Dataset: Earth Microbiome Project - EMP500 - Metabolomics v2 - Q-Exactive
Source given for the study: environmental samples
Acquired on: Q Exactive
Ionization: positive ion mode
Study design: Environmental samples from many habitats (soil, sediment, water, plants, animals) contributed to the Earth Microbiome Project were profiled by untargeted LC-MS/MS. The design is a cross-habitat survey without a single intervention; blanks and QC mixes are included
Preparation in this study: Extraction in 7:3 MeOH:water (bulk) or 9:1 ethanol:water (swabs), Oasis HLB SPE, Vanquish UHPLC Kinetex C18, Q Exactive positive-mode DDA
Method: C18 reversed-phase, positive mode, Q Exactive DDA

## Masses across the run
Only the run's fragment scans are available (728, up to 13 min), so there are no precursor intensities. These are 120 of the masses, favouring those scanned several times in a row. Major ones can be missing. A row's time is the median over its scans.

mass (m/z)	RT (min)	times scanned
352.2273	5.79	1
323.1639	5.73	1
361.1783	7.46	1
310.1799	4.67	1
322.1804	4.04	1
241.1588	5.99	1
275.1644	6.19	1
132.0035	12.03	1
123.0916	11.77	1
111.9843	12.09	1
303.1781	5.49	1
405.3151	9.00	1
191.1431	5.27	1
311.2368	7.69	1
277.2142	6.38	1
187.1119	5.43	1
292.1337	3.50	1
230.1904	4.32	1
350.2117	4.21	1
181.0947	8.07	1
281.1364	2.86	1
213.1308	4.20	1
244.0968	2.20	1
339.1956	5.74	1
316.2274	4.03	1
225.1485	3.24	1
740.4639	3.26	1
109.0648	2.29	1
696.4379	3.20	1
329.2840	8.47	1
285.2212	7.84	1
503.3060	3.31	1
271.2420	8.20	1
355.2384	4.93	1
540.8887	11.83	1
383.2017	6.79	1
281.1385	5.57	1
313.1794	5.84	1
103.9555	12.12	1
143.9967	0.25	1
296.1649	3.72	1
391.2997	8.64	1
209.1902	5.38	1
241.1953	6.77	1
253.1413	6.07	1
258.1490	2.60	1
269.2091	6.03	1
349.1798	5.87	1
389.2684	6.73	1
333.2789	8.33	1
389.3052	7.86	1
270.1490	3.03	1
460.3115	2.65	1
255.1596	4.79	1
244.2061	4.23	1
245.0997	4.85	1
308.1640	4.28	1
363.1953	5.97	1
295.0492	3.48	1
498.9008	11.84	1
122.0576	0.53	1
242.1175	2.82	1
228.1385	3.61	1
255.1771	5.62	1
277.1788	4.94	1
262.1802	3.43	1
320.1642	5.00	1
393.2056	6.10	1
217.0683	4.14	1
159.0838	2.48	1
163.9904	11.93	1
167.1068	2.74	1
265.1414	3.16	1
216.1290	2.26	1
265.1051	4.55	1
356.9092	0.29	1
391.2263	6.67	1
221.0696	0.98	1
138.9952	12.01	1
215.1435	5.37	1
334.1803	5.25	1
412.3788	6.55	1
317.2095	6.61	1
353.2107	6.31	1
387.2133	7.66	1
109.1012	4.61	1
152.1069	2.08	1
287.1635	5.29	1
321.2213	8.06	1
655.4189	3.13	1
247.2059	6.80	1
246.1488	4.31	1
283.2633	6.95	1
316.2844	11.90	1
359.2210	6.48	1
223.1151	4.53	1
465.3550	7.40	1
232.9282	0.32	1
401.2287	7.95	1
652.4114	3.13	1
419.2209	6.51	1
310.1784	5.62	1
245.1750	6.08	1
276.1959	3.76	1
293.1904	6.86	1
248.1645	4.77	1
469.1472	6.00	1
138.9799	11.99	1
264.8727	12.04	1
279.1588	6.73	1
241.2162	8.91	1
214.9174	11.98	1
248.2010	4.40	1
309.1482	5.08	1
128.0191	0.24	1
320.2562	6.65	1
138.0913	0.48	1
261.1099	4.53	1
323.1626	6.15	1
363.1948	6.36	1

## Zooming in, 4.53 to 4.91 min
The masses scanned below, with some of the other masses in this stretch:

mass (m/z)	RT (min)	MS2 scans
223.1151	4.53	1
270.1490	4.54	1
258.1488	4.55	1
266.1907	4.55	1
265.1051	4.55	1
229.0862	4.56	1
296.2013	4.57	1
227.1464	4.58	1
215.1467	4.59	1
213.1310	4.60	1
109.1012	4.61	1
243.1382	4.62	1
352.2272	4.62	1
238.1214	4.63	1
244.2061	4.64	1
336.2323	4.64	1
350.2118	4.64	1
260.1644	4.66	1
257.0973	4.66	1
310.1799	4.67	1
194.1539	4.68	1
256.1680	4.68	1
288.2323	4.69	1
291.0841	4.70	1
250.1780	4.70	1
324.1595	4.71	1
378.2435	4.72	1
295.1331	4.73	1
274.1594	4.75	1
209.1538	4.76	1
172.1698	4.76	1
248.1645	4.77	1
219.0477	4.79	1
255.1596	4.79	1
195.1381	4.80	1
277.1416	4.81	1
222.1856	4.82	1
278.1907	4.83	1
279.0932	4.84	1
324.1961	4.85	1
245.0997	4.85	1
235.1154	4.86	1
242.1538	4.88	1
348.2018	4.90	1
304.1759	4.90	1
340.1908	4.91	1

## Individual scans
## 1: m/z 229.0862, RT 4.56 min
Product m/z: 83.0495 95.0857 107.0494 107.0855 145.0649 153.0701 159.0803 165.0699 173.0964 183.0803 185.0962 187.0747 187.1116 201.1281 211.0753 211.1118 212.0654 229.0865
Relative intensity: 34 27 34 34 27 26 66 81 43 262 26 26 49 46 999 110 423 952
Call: Ion C14H13O3+, likely [M+H]+ of C14H12O3; structure open. Confidence 0.85.
Annotated peaks: 159.0803 = C11H11O+ loss of C3H2O2; 165.0699 = C13H9+ loss of CH2O2 + H2O; 173.0964 = C12H13O+ loss of C2O2; 183.0803 = C13H11O+ loss of CH2O2; 211.0753 = C14H11O2+ loss of H2O; 229.0865 = C14H13O3+ (precursor)
Possible structures for C14H12O3 [M+H]+ (probability): Resveratrol, Oc1ccc(C=Cc2cc(O)cc(O)c2)cc1 16%; 2,4,7-trihydroxy-9,10-dihydrophenanthrene, Oc1ccc2c(c1)CCc1cc(O)cc(O)c1-2 3%; not listed 81%

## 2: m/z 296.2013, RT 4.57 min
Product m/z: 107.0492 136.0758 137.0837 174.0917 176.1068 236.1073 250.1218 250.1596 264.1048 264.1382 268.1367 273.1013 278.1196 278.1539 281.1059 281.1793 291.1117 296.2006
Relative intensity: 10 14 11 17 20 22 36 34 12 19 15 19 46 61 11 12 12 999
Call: Mass differences fit C2H6O to 250.1596. By mass alone: 136.0758 C8H10NO+, 107.0492 C7H7O+.

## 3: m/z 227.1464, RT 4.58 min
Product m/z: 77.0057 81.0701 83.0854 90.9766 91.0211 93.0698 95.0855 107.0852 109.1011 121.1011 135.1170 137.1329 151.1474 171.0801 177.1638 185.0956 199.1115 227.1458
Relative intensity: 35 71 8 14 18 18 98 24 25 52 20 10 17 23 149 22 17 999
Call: Ion C13H23OS+, likely [M+H]+ of C13H22OS; structure open. Confidence 0.84.
Annotated peaks: 77.0057 = C2H5OS+ loss of C11H18; 81.0701 = C6H9+ loss of C7H14OS; 83.0854 = C6H11+ loss of C7H12OS; 91.0211 = C3H7OS+ loss of C10H16; 93.0698 = C7H9+ loss of C6H14OS; 95.0855 = C7H11+ loss of C6H12OS; 107.0852 = C8H11+ loss of C5H12OS; 109.1011 = C8H13+ loss of C5H10OS; 121.1011 = C9H13+ loss of C4H10OS; 135.1170 = C10H15+ loss of C3H8OS; 137.1329 = C10H17+ loss of C3H6OS; 151.1474 = C11H19+ loss of C2H4OS; 177.1638 = C13H21+ loss of H2OS; 227.1458 = C13H23OS+ (precursor)

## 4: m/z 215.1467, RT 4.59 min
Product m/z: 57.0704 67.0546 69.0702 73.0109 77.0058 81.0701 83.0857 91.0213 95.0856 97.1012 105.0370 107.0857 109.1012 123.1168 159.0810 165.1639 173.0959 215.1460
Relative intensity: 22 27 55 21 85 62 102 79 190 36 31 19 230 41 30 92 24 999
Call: Ion C12H23OS+, likely [M+H]+ of C12H22OS; structure open. Confidence 0.91.
Annotated peaks: 57.0704 = C4H9+ loss of C8H14OS; 67.0546 = C5H7+ loss of C7H16OS; 69.0702 = C5H9+ loss of C7H14OS; 73.0109 = C3H5S+ loss of C9H18O; 77.0058 = C2H5OS+ loss of C10H18; 81.0701 = C6H9+ loss of C6H14OS; 83.0857 = C6H11+ loss of C6H12OS; 91.0213 = C3H7OS+ loss of C9H16; 95.0856 = C7H11+ loss of C5H12OS; 97.1012 = C7H13+ loss of C5H10OS; 105.0370 = C4H9OS+ loss of C8H14; 107.0857 = C8H11+; 109.1012 = C8H13+ loss of C4H10OS; 123.1168 = C9H15+ loss of C3H8OS; 165.1639 = C12H21+ loss of H2OS; 215.1460 = C12H23OS+ (precursor)

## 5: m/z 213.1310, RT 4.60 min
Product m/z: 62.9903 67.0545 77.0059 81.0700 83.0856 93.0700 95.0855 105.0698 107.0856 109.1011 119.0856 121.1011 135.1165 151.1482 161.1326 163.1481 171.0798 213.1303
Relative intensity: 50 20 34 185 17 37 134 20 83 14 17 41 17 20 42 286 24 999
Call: The ion is C12H21OS+. Confidence 0.99.
Annotated peaks: 62.9903 = CH3OS+ loss of C11H18; 67.0545 = C5H7+ loss of C7H14OS; 77.0059 = C2H5OS+ loss of C10H16; 81.0700 = C6H9+ loss of C6H12OS; 83.0856 = C6H11+ loss of C6H10OS; 93.0700 = C7H9+ loss of C5H12OS; 95.0855 = C7H11+ loss of C5H10OS; 105.0698 = C8H9+; 107.0856 = C8H11+ loss of C4H10OS; 109.1011 = C8H13+ loss of C4H8OS; 119.0856 = C9H11+; 121.1011 = C9H13+ loss of C3H8OS; 135.1165 = C10H15+ loss of C2H6OS; 151.1482 = C11H19+ loss of CH2OS; 161.1326 = C12H17+; 163.1481 = C12H19+ loss of H2OS; 213.1303 = C12H21OS+ (precursor)

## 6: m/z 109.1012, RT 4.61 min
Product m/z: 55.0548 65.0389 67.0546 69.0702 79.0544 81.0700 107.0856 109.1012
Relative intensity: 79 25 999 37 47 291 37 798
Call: The ion is C8H13+. Confidence 1.00.
Annotated peaks: 55.0548 = C4H7+ loss of C4H6; 67.0546 = C5H7+ loss of C3H6; 79.0544 = C6H7+ loss of C2H6; 81.0700 = C6H9+ loss of C2H4; 109.1012 = C8H13+ (precursor)

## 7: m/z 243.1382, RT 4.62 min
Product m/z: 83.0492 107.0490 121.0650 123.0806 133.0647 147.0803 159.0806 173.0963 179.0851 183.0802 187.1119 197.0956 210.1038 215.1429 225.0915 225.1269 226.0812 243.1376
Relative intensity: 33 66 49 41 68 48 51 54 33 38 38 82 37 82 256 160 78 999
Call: The ion is C16H19O2+. Confidence 1.00.
Annotated peaks: 83.0492 = C5H7O+ loss of C11H12O; 107.0490 = C7H7O+ loss of C9H12O; 121.0650 = C8H9O+ loss of C8H10O; 123.0806 = C8H11O+ loss of C8H8O; 133.0647 = C9H9O+ loss of C7H10O; 147.0803 = C10H11O+ loss of C6H8O; 159.0806 = C11H11O+ loss of C5H8O; 173.0963 = C12H13O+ loss of C4H6O; 179.0851 = C14H11+; 183.0802 = C13H11O+ loss of C3H8O; 187.1119 = C13H15O+ loss of C3H4O; 197.0956 = C14H13O+ loss of C2H6O; 210.1038 = C15H14O+•; 215.1429 = C15H19O+ loss of CO; 225.1269 = C16H17O+ loss of H2O; 243.1376 = C16H19O2+ (precursor)
Possible structures for C16H18O2 [M+H]+ (probability): CC1=C2CCc3cc(O)ccc3C2(C)CCC1=O 10%; not listed 90%

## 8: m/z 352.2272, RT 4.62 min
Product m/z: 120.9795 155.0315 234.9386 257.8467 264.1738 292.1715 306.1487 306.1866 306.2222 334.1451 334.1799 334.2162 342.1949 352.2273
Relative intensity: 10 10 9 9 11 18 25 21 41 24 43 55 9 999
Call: Best ion formula, uncertain: C23H30NO2+.

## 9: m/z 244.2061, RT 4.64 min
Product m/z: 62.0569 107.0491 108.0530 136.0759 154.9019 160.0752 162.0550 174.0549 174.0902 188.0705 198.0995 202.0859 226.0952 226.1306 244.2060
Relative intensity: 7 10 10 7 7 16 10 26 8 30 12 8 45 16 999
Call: Unknown.

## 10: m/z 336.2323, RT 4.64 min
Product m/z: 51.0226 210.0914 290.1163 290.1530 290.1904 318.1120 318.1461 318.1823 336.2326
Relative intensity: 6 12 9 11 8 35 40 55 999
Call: Mass differences fit C2H6O to 290.1904. By mass alone: 51.0226 C4H3+.

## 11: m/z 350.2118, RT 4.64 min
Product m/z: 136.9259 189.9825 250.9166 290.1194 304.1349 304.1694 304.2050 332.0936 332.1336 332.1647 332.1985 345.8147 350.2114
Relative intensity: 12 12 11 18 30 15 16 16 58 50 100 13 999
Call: Best ion formula, uncertain: C23H28NO2+. This scan alone may not settle the call.

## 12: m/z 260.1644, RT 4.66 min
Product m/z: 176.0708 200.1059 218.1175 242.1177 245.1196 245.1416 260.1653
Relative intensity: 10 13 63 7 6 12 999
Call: The ion is C16H22NO2+. Confidence 0.98.
Annotated peaks: 176.0708 = C10H10NO2+ loss of C6H12; 218.1175 = C13H16NO2+ loss of C3H6; 245.1416 = C15H19NO2+•; 260.1653 = C16H22NO2+ (precursor)

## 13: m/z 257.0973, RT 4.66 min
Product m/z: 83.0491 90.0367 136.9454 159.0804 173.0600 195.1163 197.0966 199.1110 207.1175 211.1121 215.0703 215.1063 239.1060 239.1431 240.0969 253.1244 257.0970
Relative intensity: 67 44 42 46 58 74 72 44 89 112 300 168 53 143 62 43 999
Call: The ion is C14H18NaOS+. Another ion of the same compound would help confirm this.

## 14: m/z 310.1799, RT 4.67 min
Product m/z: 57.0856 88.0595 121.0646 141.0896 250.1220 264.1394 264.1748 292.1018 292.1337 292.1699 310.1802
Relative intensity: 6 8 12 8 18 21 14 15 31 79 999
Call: The ion is C20H24NO2+. Confidence 1.00.
Annotated peaks: 121.0646 = C8H9O+ loss of C12H15NO; 250.1220 = C17H16NO+ loss of C3H8O; 264.1394 = C18H18NO+ loss of C2H6O; 264.1748 = C19H22N+ loss of CH2O2; 292.1699 = C20H22NO+ loss of H2O; 310.1802 = C20H24NO2+ (precursor)

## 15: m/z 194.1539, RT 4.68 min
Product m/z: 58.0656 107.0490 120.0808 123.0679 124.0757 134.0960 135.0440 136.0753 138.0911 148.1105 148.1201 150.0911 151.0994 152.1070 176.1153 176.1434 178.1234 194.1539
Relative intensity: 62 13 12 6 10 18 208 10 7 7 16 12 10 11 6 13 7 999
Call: Best ion formula, uncertain: C12H20NO+.

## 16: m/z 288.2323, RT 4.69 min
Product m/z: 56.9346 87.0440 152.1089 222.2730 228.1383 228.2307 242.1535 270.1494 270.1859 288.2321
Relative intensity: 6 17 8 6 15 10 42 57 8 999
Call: Best ion formula, uncertain: C19H30NO+.

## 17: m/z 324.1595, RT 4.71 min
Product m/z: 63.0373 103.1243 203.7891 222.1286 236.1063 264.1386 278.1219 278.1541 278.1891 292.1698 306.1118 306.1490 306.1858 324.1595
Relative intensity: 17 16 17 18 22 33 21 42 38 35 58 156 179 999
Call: Best ion formula, uncertain: C20H22NO3+.

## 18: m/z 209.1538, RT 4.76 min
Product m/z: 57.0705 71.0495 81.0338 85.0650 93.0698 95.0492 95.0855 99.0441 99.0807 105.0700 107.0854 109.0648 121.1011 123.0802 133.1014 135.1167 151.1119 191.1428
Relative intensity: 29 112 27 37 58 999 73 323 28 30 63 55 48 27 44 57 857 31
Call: The ion is C13H21O2+. Confidence 1.00.
Annotated peaks: 71.0495 = C4H7O+ loss of C9H14O; 93.0698 = C7H9+ loss of C6H12O2; 95.0492 = C6H7O+ loss of C7H14O; 95.0855 = C7H11+ loss of C6H10O2; 99.0441 = C5H7O2+ loss of C8H14; 107.0854 = C8H11+ loss of C5H10O2; 109.0648 = C7H9O+ loss of C6H12O; 121.1011 = C9H13+ loss of C4H8O2; 133.1014 = C10H13+ loss of C3H8O2; 135.1167 = C10H15+ loss of C3H6O2; 151.1119 = C10H15O+ loss of C3H6O

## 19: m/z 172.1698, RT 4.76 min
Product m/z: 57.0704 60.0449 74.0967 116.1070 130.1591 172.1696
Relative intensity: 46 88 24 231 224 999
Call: [M+H]+ of C10H21NO, probably N,N-Dibutylacetamide, CCCCN(CCCC)C(C)=O. Confidence 0.71.
Annotated peaks: 57.0704 = C4H9+ (piece *CCCC); 60.0449 = C2H6NO+ loss of C8H16; 74.0967 = C4H12N+ loss of C6H10O; 116.1070 = C6H14NO+ (piece *N(CCCC)C(C)=O); 130.1591 = C8H20N+ loss of C2H2O; 172.1696 = C10H22NO+ (precursor)
Possible structures for C10H21NO [M+H]+ (probability): N,N-Dibutylacetamide, CCCCN(CCCC)C(C)=O 71%; not listed 29%

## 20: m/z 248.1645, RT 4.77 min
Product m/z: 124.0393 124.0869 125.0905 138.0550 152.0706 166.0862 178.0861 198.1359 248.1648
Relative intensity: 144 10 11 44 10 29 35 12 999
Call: Ion C15H22NO2+, likely [M+H]+ of C15H21NO2; structure open. Confidence 0.96.
Annotated peaks: 124.0393 = C6H6NO2+ loss of C9H16; 138.0550 = C7H8NO2+ loss of C8H14; 152.0706 = C8H10NO2+ loss of C7H12; 166.0862 = C9H12NO2+ loss of C6H10; 178.0861 = C10H12NO2+ loss of C5H10; 248.1648 = C15H22NO2+ (precursor)
Possible structures for C15H21NO2 [M+H]+ (probability): C=CC1CC(C)CC(C)C1c1c(O)cc[nH]c1=O 16%; CC1CCC2C(C1)c1c(cc[nH]c1=O)OC2(C)C 7%; CC1CC(C)C2c3c(cc[nH]c3=O)OC(C)C2C1 7%; C=CC1CC(C)CC(C)C1c1cn(O)ccc1=O (in silico) 6%; not listed 64%

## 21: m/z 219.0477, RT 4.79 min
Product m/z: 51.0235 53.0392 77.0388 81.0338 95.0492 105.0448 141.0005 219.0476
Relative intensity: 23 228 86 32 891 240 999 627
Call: Level 2: Diphenylsulfone | C12H10O2S | [M+H]+ | O=S(=O)(c1ccccc1)c1ccccc1.
Annotated peaks: 51.0235 = C4H3+ loss of C8H8O2S; 53.0392 = C4H5+ loss of C8H6O2S; 77.0388 = C6H5+ phenyl; 81.0338 = C5H5O+ loss of C7H6OS; 95.0492 = C6H7O+ loss of C6H4OS; 141.0005 = C6H5O2S+ (piece *S(=O)(=O)c1ccccc1); 219.0476 = C12H11O2S+ (precursor)

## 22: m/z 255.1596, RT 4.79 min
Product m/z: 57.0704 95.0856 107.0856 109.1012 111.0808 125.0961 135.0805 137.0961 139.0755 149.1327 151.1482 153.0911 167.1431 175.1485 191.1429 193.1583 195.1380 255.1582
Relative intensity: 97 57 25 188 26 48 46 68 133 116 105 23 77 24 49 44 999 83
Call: The ion is C14H23O4+. Confidence 0.99.
Annotated peaks: 57.0704 = C4H9+ loss of C10H14O4; 95.0856 = C7H11+ loss of C7H12O4; 109.1012 = C8H13+ loss of C6H10O4; 125.0961 = C8H13O+ loss of C6H10O3; 135.0805 = C9H11O+ loss of C5H12O3; 137.0961 = C9H13O+ loss of C5H10O3; 139.0755 = C8H11O2+ loss of C6H12O2; 149.1327 = C11H17+ loss of C3H6O4; 151.1482 = C11H19+ loss of C3H4O4; 167.1431 = C11H19O+ loss of C3H4O3; 191.1429 = C13H19O+ loss of CH2O2 + H2O; 193.1583 = C13H21O+ loss of CH2O3; 195.1380 = C12H19O2+ loss of C2H4O2; 255.1582 = C14H23O4+ (precursor)

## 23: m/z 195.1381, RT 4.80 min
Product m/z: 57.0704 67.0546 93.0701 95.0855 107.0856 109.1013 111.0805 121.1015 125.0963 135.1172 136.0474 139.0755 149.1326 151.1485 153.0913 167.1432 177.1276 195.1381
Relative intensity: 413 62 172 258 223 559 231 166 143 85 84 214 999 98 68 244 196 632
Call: The ion is C12H19O2+. Confidence 1.00.
Annotated peaks: 57.0704 = C4H9+ loss of C8H10O2; 67.0546 = C5H7+ loss of C7H12O2; 93.0701 = C7H9+ loss of C5H10O2; 95.0855 = C7H11+ loss of C5H8O2; 107.0856 = C8H11+ loss of C4H8O2; 109.1013 = C8H13+ loss of C4H6O2; 111.0805 = C7H11O+ loss of C5H8O; 121.1015 = C9H13+ loss of C3H6O2; 125.0963 = C8H13O+ loss of C4H6O; 135.1172 = C10H15+ loss of C2H4O2; 139.0755 = C8H11O2+ loss of C4H8; 149.1326 = C11H17+ loss of CH2O2; 151.1485 = C11H19+ loss of CO2; 153.0913 = C9H13O2+ loss of C3H6; 167.1432 = C11H19O+ loss of CO; 177.1276 = C12H17O+ loss of H2O; 195.1381 = C12H19O2+ (precursor)

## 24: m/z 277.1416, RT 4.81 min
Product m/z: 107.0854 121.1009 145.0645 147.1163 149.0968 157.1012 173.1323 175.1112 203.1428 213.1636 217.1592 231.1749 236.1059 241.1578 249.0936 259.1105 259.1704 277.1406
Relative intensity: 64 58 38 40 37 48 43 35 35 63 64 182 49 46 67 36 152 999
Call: Best ion formula, uncertain: C14H22NaO4+. This scan alone may not settle the call.

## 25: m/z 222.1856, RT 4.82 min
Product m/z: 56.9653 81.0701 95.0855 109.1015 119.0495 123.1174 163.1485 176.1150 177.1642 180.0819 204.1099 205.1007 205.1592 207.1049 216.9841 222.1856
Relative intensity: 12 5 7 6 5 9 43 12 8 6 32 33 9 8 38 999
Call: The ion is C14H24NO+.

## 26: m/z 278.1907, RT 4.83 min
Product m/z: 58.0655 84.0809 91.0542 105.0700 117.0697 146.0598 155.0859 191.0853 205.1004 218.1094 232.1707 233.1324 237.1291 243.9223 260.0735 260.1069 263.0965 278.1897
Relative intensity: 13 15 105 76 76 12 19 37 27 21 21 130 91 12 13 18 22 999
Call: The ion is C20H24N+. Confidence 1.00.
Annotated peaks: 58.0655 = C3H8N+; 84.0809 = C5H10N+ loss of C15H14; 91.0542 = C7H7+ loss of C13H17N; 105.0700 = C8H9+ loss of C12H15N; 117.0697 = C9H9+ loss of C11H15N; 155.0859 = C12H11+ loss of C8H13N; 191.0853 = C15H11+ loss of C5H13N; 205.1004 = C16H13+ loss of C4H11N; 218.1094 = C17H14+•; 233.1324 = C18H17+ loss of C2H7N; 278.1897 = C20H24N+ (precursor)

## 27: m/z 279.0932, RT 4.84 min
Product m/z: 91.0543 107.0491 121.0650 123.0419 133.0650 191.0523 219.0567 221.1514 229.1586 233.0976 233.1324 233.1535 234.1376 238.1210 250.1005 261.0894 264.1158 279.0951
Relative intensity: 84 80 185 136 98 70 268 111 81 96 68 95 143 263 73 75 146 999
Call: Best ion formula, uncertain: C18H16OP+. This scan alone may not settle the call.

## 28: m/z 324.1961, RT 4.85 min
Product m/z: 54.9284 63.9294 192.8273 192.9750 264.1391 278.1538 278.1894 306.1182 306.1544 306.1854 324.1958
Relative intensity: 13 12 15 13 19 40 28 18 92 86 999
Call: Best ion formula, uncertain: C21H26NO2+.

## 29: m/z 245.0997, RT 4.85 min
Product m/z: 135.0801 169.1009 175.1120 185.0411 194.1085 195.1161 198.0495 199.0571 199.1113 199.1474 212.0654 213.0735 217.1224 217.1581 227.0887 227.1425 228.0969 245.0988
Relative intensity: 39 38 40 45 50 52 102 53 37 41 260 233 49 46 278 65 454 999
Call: Best ion formula, uncertain: C15H17OS+. Confidence 0.53.
Annotated peaks: 135.0801 = C9H11O+ loss of C6H6S; 169.1009 = C13H13+ loss of C2H4OS; 175.1120 = C12H15O+ loss of C3H2S; 185.0411 = C12H9S+ loss of C3H8O; 194.1085 = C15H14+•; 195.1161 = C15H15+ loss of H2OS; 198.0495 = C13H10S+•; 199.0571 = C13H11S+ loss of C2H6O; 199.1113 = C14H15O+ loss of CH2S; 212.0654 = C14H12S+•; 213.0735 = C14H13S+ loss of CH4O; 227.0887 = C15H15S+ loss of H2O; 228.0969 = C15H16S+•; 245.0988 = C15H17OS+ (precursor)

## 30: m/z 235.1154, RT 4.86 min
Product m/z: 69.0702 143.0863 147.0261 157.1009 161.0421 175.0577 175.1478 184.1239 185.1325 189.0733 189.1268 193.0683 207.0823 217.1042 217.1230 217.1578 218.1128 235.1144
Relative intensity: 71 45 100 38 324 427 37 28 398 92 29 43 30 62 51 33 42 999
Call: The ion is C14H19OS+. Confidence 0.99.
Annotated peaks: 69.0702 = C5H9+ loss of C9H10OS; 143.0863 = C11H11+ loss of C3H8OS; 147.0261 = C9H7S+ loss of C5H12O; 157.1009 = C12H13+ loss of C2H6OS; 161.0421 = C10H9S+ loss of C4H10O; 175.0577 = C11H11S+ loss of C3H8O; 175.1478 = C13H19+ loss of COS; 185.1325 = C14H17+ loss of H2OS; 189.0733 = C12H13S+ loss of C2H6O; 189.1268 = C13H17O+ loss of CH2S; 193.0683 = C11H13OS+ loss of C3H6; 217.1042 = C14H17S+ loss of H2O; 235.1144 = C14H19OS+ (precursor)

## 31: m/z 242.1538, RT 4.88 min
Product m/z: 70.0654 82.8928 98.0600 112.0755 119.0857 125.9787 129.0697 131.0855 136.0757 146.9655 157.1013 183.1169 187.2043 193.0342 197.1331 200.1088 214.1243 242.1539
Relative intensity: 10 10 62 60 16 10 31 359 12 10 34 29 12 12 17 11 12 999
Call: The ion is C16H20NO+. Confidence 1.00.
Annotated peaks: 98.0600 = C5H8NO+ loss of C11H12; 112.0755 = C6H10NO+ loss of C10H10; 119.0857 = C9H11+ loss of C7H9NO; 129.0697 = C10H9+ loss of C6H11NO; 131.0855 = C10H11+ loss of C6H9NO; 157.1013 = C12H13+ loss of C4H7NO; 183.1169 = C14H15+ loss of C2H5NO; 197.1331 = C15H17+ loss of CH3NO; 242.1539 = C16H20NO+ (precursor)

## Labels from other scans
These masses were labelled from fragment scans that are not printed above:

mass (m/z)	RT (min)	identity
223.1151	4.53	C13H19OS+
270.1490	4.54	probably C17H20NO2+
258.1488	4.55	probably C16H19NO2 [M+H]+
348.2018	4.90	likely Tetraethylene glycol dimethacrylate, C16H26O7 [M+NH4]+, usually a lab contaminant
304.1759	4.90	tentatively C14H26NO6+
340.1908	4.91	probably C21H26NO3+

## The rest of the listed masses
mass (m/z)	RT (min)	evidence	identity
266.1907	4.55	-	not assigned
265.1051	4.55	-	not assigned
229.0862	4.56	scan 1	probably C14H12O3 [M+H]+
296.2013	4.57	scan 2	not assigned
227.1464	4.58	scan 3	probably C13H22OS [M+H]+
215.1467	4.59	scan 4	probably C12H22OS [M+H]+
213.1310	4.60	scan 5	C12H21OS+
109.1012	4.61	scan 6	C8H13+
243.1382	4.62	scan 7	C16H19O2+
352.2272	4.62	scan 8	tentatively C23H30NO2+
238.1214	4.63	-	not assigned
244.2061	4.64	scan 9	not assigned
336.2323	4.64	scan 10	not assigned
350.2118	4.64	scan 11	tentatively C23H28NO2+
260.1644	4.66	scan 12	C16H22NO2+
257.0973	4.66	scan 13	probably C14H18NaOS+
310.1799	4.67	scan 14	C20H24NO2+
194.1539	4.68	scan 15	tentatively C12H20NO+
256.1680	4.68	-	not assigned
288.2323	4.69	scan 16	tentatively C19H30NO+
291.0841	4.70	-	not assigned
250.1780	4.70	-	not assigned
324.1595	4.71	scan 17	tentatively C20H22NO3+
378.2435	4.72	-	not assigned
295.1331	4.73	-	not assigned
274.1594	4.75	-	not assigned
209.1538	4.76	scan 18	C13H21O2+
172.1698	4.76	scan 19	likely N,N-Dibutylacetamide, C10H21NO [M+H]+, usually a lab contaminant
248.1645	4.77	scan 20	probably C15H21NO2 [M+H]+
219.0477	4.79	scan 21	putatively Diphenylsulfone, C12H10O2S [M+H]+, usually a lab contaminant
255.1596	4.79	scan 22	C14H23O4+
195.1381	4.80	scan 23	C12H19O2+
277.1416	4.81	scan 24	tentatively C14H22NaO4+
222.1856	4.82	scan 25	probably C14H24NO+
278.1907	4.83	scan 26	C20H24N+
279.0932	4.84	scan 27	tentatively C18H16OP+
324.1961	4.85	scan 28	tentatively C21H26NO2+
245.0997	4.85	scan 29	tentatively C15H17OS+
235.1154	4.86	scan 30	C14H19OS+
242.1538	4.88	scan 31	C16H20NO+